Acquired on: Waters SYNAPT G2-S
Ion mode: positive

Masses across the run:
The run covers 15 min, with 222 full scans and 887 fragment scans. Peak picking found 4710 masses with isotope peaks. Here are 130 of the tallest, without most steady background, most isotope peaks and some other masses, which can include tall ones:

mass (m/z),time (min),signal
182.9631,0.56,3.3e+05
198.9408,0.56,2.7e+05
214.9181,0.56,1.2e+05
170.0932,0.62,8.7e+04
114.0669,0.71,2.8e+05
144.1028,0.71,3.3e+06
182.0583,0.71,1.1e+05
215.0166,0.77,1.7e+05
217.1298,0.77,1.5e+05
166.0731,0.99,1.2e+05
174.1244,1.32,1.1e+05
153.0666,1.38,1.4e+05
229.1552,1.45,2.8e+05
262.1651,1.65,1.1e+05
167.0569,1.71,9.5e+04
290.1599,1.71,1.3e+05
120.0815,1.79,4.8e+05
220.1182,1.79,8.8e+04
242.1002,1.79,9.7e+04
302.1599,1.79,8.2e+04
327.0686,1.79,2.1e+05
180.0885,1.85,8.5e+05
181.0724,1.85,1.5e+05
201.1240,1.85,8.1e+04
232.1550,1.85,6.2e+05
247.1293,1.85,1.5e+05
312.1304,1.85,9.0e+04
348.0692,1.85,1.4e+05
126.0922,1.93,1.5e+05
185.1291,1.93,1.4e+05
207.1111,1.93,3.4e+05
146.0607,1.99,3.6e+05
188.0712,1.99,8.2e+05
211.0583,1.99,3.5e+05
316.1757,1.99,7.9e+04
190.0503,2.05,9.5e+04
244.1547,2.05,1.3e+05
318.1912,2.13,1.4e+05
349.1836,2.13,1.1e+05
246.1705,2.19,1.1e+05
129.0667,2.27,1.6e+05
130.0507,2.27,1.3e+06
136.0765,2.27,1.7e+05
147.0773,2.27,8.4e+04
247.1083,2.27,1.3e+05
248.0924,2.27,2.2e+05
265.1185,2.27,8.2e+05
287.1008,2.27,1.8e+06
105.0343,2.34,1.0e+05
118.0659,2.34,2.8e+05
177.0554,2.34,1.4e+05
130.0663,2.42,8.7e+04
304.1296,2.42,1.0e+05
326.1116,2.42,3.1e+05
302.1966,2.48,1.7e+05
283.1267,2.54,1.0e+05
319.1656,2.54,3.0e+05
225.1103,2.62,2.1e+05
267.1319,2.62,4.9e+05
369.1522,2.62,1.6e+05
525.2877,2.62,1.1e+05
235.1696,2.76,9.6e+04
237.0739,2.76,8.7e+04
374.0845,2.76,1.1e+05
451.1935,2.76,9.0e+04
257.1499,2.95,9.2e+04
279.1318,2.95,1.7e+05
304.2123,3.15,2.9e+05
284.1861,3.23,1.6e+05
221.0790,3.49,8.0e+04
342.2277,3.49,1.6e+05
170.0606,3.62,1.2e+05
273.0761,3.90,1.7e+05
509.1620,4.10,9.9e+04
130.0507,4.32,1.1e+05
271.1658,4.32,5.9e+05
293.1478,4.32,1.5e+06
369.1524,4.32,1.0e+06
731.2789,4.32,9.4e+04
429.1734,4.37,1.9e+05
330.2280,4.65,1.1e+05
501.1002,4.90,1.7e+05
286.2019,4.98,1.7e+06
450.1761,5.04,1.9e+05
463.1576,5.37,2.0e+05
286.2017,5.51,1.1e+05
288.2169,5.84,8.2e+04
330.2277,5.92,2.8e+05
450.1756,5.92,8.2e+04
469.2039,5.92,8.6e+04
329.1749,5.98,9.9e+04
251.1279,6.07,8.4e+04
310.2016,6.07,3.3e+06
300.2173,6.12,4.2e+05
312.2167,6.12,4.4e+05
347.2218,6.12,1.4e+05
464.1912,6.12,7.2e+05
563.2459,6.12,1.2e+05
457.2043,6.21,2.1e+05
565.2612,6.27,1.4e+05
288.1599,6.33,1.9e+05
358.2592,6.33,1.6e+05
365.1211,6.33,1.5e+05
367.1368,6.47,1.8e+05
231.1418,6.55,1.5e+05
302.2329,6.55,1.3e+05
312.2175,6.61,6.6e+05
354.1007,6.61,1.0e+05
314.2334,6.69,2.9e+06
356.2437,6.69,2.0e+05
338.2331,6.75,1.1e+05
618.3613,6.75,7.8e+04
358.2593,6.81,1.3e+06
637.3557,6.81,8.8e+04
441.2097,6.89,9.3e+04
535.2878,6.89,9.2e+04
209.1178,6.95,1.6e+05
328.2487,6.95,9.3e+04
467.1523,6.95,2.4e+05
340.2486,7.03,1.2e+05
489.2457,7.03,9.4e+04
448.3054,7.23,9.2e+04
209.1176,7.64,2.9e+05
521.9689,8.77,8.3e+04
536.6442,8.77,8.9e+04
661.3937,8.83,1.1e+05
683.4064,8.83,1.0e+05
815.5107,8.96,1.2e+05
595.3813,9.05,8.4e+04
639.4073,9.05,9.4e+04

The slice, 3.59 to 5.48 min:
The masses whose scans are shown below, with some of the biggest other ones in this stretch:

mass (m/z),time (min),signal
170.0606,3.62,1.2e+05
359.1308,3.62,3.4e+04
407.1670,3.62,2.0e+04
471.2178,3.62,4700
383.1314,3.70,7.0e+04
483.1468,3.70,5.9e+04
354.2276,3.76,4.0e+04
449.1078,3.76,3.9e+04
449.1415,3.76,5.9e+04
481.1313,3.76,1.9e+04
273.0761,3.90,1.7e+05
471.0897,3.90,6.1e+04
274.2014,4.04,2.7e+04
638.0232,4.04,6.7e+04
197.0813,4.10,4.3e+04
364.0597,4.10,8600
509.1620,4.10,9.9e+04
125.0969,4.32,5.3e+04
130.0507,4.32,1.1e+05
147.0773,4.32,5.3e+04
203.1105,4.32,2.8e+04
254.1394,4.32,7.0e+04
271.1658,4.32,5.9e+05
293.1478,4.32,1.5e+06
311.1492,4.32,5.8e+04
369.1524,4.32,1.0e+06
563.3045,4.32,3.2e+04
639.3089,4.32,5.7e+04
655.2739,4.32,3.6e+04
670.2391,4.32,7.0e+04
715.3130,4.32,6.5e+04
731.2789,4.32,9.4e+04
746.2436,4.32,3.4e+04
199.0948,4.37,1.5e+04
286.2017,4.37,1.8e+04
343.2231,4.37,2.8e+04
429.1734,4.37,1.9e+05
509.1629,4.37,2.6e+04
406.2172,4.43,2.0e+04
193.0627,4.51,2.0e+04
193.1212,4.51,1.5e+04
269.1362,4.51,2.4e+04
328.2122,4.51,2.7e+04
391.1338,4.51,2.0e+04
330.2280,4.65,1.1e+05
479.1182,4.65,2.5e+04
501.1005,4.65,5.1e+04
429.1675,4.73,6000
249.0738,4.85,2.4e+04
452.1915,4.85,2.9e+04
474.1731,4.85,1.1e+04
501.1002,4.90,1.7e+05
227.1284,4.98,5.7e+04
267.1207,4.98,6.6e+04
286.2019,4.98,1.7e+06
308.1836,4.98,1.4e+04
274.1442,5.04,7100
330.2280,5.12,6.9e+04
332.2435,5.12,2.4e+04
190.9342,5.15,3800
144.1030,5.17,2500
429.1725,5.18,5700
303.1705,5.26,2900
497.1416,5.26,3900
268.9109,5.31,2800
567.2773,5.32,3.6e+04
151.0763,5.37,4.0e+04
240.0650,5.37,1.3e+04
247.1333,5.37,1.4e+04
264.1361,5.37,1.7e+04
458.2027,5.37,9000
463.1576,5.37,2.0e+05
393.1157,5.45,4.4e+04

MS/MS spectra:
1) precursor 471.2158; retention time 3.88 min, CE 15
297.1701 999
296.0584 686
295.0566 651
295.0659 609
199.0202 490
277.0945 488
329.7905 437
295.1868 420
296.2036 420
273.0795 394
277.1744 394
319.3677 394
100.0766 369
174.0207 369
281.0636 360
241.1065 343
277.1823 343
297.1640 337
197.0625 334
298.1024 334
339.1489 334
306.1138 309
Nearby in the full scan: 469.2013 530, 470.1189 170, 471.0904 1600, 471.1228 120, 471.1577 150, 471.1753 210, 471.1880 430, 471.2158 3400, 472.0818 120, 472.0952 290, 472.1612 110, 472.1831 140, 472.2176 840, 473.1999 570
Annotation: Mass differences fit C6H8O6 to 295.1868. Ranked ion formulas (unconfirmed): C22H35N2O7S+, score 0.09. The spectrum may be mixed.

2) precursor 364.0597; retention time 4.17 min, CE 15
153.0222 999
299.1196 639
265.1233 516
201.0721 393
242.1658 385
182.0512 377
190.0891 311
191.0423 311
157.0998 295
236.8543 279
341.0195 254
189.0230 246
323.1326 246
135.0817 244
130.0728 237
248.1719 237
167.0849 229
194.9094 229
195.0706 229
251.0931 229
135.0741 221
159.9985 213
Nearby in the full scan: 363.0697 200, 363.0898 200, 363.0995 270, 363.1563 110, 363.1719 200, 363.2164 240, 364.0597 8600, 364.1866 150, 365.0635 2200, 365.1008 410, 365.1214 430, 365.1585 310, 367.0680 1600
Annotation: Small ions: 135.0817 C9H11O+.

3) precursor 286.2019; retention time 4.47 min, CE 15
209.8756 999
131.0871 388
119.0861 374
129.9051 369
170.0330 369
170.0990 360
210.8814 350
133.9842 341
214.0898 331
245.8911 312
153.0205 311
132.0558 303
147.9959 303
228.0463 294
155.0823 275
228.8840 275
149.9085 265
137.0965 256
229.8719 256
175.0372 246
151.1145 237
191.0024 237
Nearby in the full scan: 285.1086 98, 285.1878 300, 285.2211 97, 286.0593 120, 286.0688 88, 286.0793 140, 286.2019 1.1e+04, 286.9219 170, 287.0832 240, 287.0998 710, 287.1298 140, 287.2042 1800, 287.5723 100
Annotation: No confident match or formula.

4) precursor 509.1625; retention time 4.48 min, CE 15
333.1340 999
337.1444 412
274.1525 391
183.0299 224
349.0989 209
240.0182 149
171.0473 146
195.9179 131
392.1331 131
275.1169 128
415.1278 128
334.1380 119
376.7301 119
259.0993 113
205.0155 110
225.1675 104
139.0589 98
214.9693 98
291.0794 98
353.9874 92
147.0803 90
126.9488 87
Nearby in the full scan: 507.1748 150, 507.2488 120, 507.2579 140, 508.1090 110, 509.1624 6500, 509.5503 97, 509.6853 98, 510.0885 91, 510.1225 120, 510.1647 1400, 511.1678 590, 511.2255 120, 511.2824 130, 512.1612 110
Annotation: Ion formula probably C22H30NaO12+. This scan alone may not settle the call. Estimated probability 0.72.
Assigned peaks: 139.0589 C4H11O5+ | 147.0803 C10H11O+ | 183.0299 C8H7O5+

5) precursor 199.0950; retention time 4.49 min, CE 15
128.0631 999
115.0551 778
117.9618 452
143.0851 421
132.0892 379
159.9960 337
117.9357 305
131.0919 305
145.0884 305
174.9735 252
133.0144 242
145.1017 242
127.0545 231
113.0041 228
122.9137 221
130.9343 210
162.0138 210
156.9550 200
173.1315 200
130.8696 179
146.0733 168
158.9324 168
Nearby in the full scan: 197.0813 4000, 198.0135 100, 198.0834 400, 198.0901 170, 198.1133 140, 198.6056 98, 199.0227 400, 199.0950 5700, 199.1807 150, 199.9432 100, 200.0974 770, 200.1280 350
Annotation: No confident match or formula.

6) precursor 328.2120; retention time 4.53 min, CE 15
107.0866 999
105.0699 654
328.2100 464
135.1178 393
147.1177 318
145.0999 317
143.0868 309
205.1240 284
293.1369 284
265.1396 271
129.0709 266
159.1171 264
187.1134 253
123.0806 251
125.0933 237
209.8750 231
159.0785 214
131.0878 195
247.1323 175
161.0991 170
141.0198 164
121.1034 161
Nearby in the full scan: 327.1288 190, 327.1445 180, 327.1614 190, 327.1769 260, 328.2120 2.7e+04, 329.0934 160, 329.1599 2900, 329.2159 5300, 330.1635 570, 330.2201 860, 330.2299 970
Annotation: Ion formula probably C17H30NO5+. The call may need more than this one scan. Estimated probability 0.81.
Assigned peaks: 105.0699 C8H9+ | 107.0866 C8H11+ | 123.0806 C8H11O+ | 129.0709 C10H9+ | 135.1178 C10H15+ | 141.0198 C6H5O4+ | 143.0868 C11H11+ | 147.1177 C11H15+ | 159.1171 C12H15+ | 247.1323 C15H19O3+ | 328.2100 precursor

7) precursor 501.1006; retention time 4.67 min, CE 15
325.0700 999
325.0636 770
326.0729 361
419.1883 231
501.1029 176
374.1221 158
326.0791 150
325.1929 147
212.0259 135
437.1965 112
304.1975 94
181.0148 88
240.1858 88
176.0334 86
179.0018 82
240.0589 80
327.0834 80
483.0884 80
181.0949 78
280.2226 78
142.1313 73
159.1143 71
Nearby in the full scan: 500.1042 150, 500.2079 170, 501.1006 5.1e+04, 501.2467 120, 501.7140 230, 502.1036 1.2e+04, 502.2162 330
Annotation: Ion formula probably C22H22NaO12+.

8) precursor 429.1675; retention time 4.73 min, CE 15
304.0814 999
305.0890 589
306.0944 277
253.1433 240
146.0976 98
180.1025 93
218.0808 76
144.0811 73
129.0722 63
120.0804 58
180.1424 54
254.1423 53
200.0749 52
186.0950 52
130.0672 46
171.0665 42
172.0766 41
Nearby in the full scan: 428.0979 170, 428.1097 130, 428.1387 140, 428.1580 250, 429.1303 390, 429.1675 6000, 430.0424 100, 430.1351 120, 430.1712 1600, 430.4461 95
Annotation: Small ions: 146.0976 C10H12N+, 144.0811 C10H10N+.

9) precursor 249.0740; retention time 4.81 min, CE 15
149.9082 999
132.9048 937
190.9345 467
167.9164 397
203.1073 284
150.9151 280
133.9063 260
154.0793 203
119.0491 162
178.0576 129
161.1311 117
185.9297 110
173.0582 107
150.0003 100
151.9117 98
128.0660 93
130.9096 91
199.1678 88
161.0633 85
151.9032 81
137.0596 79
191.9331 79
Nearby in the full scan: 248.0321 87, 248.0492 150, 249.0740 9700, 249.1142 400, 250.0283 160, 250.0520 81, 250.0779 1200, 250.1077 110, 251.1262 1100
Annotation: Ion formula probably C13H13O5+. May be an in-source fragment. Much of the strong signal is not assigned to this ion.

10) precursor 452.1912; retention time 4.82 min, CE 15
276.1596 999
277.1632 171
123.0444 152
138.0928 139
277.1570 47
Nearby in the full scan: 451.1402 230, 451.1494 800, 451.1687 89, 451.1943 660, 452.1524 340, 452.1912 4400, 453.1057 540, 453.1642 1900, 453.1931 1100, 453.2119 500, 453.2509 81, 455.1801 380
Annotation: C22H30NO9+; most likely C22H29NO9 as [M+H]+. No structure assigned. Estimated probability 0.76. Likely class: Organooxygen compounds.
Assigned peaks: 123.0444 C7H7O2+ | 138.0928 C8H12NO+ | 276.1596 C16H22NO3+ | 277.1570 C20H21O+

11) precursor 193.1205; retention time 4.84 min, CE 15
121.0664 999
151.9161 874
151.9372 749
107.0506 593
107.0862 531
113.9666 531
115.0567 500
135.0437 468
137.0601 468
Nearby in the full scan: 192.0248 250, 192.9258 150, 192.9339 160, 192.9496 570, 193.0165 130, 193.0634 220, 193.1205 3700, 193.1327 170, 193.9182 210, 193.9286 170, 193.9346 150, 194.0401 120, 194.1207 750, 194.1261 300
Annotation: Ion formula probably C12H17O2+. This scan alone may not settle the call. Much of the strong signal is not assigned to this ion.

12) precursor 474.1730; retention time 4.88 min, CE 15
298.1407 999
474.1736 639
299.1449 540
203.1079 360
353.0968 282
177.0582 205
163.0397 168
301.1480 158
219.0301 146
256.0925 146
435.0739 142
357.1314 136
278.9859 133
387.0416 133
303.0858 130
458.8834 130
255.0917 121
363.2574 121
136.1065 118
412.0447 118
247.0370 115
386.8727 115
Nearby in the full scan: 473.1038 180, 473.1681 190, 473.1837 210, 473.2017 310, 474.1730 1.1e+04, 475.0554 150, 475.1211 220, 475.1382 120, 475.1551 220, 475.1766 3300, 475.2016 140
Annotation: Elutes with scan 10, and the two masses fit one molecule, C22H29NO9, as [M+H]+ there and [M+Na]+ here. That would make the ion C22H29NNaO9+.
Assigned peaks: 163.0397 C9H7O3+ | 203.1079 C13H15O2+ | 219.0301 C11H7O5+ | 298.1407 C16H21NNaO3+ | 299.1449 C13H24NaO6+ | 353.0968 C18H18NaO6+ | 474.1736 precursor

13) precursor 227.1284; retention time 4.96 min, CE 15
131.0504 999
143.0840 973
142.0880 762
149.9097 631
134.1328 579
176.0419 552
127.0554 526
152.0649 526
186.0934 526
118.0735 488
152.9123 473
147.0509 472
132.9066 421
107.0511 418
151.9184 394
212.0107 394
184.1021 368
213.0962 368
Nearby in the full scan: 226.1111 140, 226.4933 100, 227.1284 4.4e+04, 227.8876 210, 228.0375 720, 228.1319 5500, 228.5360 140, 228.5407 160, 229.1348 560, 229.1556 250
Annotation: Ion formula probably C12H19O4+. This scan alone may not settle the call. Much of the strong signal is not assigned to this ion.

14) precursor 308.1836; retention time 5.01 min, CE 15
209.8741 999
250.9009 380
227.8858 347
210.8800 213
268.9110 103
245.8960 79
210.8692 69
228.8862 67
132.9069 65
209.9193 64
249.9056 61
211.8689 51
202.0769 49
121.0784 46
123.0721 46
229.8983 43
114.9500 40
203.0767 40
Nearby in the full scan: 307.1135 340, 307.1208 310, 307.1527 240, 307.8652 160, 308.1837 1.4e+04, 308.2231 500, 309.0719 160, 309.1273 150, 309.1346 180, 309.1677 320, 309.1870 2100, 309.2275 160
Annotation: Ion formula probably C15H27NNaO4+. Another ion of the same compound would help confirm this. Much of the strong signal is not assigned to this ion.

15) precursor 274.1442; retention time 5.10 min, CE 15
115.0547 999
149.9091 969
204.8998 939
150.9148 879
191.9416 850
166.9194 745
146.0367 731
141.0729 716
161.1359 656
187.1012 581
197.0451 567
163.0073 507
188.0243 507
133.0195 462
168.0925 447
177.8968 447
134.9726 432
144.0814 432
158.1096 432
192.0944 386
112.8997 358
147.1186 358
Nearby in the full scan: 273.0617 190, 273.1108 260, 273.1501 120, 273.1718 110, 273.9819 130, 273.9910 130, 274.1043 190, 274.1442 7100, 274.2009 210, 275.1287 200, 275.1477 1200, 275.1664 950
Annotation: Ion formula probably C16H20NO3+. Much of the strong signal is not assigned to this ion.

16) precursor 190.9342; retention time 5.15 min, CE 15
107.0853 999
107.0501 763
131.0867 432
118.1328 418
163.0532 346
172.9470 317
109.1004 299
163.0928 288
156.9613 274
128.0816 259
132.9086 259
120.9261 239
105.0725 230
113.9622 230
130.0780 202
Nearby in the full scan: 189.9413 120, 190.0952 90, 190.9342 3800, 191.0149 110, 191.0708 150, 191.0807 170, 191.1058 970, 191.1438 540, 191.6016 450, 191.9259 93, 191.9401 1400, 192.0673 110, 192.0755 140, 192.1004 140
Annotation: Unassigned.

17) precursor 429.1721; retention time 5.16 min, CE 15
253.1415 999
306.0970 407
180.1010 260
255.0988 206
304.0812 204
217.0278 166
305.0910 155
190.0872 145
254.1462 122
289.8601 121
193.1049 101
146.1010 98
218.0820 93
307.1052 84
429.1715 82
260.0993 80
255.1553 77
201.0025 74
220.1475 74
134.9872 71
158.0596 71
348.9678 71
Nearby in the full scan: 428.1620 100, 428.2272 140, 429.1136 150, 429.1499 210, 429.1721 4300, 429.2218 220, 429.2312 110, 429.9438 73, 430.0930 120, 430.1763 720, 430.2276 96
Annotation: Mass differences fit C6H8O6 to 253.1415.

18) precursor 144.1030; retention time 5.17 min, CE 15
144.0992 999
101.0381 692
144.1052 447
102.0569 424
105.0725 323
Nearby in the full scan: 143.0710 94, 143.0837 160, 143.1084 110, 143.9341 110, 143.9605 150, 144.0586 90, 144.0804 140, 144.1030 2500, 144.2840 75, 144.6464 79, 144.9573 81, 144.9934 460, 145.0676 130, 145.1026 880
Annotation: The ion is C7H14NO2+. This scan alone may not settle the call.

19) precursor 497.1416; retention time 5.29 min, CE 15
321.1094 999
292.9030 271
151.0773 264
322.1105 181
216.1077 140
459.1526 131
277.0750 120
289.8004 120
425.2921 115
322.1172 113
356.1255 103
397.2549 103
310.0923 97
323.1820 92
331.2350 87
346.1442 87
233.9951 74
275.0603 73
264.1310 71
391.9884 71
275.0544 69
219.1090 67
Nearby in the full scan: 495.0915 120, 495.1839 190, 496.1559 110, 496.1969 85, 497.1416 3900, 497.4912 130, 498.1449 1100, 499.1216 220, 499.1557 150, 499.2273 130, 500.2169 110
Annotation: Ion formula probably C24H26NaO10+. This scan alone may not settle the call. Much of the strong signal is not assigned to this ion.

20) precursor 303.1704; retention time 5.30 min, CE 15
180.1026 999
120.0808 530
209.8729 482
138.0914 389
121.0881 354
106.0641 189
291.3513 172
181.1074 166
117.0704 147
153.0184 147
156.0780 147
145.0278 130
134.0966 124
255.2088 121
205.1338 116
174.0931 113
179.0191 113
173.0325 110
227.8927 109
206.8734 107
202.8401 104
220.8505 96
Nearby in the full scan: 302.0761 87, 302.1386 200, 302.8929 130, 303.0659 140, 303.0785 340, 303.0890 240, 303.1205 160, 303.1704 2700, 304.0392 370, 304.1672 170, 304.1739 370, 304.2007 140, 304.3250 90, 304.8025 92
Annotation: Ion formula probably C17H23N2O3+. The call may need more than this one scan. Estimated probability 0.82.
Candidates for C17H22N2O3 [M+H]+, with the chance of each: CCC1=C(C)C(=O)NC1=Cc1[nH]c(C)c(CCC(=O)O)c1C: 0.15 | CCC1=C(CC)C(=Cc2[nH]cc(CCC(=O)O)c2C)NC1=O: 0.03 | none of these: 0.82
Assigned peaks: 106.0641 C7H8N+ | 117.0704 C9H9+ | 120.0808 C8H10N+ | 134.0966 C9H12N+ | 138.0914 C8H12NO+ | 145.0278 C9H5O2+ | 180.1026 C10H14NO2+ | 205.1338 C12H17N2O+ loss of C5H6O2

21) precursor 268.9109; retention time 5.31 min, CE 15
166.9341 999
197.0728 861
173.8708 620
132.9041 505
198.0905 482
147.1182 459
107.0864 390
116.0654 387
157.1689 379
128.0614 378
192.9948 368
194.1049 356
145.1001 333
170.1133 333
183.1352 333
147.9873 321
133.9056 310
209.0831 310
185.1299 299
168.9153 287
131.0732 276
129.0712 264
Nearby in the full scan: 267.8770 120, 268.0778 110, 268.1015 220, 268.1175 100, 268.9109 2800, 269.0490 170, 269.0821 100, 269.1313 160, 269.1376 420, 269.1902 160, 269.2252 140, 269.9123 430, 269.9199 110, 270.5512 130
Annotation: No annotation.

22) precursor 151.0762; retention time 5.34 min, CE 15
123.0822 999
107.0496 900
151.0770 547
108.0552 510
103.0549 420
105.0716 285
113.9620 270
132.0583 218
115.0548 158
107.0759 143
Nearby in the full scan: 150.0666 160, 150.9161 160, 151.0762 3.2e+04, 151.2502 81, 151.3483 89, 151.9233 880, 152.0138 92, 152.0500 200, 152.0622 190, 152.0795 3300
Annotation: The ion is C9H11O2+. This scan alone may not settle the call.

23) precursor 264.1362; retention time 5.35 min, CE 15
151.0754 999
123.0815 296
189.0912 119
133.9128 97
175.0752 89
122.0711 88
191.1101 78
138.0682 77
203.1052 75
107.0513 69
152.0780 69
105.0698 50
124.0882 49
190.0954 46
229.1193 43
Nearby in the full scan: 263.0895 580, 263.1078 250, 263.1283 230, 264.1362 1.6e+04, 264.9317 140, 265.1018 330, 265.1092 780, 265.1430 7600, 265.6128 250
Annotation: Small ions: 123.0815 C8H11O+, 105.0698 C8H9+. Ranked ion formulas (unconfirmed): C13H18N3O3+, score 0.17.

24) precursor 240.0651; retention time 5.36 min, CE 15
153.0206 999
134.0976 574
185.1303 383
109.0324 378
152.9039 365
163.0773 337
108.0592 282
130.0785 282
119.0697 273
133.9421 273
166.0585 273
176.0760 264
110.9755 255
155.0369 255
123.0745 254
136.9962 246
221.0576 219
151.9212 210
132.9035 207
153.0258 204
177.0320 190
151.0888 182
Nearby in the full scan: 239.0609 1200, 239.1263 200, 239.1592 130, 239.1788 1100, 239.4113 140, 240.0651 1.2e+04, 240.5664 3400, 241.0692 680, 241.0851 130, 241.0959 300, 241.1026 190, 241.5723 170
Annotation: Small ions: 119.0697 C5H11O3+.

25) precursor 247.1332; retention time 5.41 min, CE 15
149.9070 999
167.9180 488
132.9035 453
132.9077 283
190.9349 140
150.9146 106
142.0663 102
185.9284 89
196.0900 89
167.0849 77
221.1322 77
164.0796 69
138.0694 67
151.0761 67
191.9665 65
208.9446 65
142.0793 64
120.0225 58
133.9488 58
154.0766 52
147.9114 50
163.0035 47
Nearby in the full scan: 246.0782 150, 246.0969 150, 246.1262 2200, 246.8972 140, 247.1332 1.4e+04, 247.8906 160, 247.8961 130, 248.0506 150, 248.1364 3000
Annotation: The ion is C15H19O3+. This scan alone may not settle the call. Much of the strong signal is not assigned to this ion.

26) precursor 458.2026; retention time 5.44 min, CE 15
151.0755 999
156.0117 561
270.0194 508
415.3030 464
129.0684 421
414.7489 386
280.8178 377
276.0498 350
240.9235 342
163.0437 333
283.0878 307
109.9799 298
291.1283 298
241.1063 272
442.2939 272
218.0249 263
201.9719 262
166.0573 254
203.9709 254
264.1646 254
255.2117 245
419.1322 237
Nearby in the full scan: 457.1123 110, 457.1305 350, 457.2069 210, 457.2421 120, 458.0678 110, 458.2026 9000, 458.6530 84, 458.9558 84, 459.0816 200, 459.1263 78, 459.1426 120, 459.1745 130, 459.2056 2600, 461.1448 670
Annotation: The ion is C21H32NO10+. This scan alone may not settle the call. Much of the strong signal is not assigned to this ion.

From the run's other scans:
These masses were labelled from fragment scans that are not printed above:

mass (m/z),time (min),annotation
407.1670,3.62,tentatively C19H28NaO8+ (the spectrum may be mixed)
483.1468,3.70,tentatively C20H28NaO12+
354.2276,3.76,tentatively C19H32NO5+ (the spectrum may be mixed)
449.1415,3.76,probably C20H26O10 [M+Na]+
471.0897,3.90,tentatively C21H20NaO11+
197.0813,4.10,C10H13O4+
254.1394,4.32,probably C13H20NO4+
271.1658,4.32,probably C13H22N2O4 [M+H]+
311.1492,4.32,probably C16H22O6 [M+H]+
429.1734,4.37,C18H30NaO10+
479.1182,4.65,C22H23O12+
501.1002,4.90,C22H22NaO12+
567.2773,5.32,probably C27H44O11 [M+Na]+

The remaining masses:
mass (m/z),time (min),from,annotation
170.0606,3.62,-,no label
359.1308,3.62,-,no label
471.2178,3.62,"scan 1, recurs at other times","no label (perhaps background, or a peak's tail)"
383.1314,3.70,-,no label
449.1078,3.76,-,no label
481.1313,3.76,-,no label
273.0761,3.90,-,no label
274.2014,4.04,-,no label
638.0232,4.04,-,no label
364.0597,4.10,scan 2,no label
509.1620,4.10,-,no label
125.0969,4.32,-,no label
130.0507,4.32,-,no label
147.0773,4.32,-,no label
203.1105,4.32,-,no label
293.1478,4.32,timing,probably [M+Na]+ of the molecule that gives 271.1658 (C13H22N2O4)
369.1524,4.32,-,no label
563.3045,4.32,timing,probably [2M+Na]+ of the molecule that gives 271.1658 (C13H22N2O4)
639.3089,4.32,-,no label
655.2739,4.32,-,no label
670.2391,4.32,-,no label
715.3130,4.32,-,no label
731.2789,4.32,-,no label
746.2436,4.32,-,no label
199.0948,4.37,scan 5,no label
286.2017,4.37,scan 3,no label
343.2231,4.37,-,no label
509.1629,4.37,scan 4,tentatively C22H30NaO12+
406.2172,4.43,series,"likely an ethoxylated polymer, in a series 44.026 Da apart in neutral mass"
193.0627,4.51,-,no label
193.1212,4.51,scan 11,tentatively C12H17O2+ (the spectrum may be mixed)
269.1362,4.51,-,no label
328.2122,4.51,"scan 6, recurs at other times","tentatively C17H30NO5+ (perhaps background, or a peak's tail)"
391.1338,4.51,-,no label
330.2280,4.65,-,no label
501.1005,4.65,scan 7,tentatively C22H22NaO12+
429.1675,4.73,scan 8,no label
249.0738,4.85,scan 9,tentatively C13H13O5+ (the spectrum may be mixed)
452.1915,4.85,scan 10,probably C22H29NO9 [M+H]+
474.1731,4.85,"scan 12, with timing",probably [M+Na]+ of the molecule that gives 452.1915 (C22H29NO9)
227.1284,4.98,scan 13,tentatively C12H19O4+ (the spectrum may be mixed)
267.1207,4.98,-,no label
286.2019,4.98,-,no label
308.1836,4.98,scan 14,tentatively C15H27NNaO4+ (the spectrum may be mixed)
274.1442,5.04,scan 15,tentatively C16H20NO3+ (the spectrum may be mixed)
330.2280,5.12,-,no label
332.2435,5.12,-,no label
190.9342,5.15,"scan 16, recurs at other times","no label (perhaps background, or a peak's tail)"
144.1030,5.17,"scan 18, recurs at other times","probably C7H14NO2+ (perhaps background, or a peak's tail)"
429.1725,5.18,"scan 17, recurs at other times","no label (perhaps background, or a peak's tail)"
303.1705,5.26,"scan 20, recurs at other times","tentatively C17H23N2O3+ (perhaps background, or a peak's tail)"
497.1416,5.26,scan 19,tentatively C24H26NaO10+ (the spectrum may be mixed)
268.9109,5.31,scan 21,no label
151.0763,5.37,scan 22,probably C9H11O2+
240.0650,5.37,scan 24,no label
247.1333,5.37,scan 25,probably C15H19O3+ (the spectrum may be mixed)
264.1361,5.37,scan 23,no label
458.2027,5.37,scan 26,probably C21H32NO10+ (the spectrum may be mixed)
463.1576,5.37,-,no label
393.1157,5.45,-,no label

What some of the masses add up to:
- At 4.32 min, 3 masses probably come from one molecule, C13H22N2O4: 271.1658 [M+H]+, 293.1478 [M+Na]+ and 563.3045 [2M+Na]+.
- At 4.85 min, 2 masses probably come from one molecule, C22H29NO9: 452.1915 [M+H]+ and 474.1731 [M+Na]+.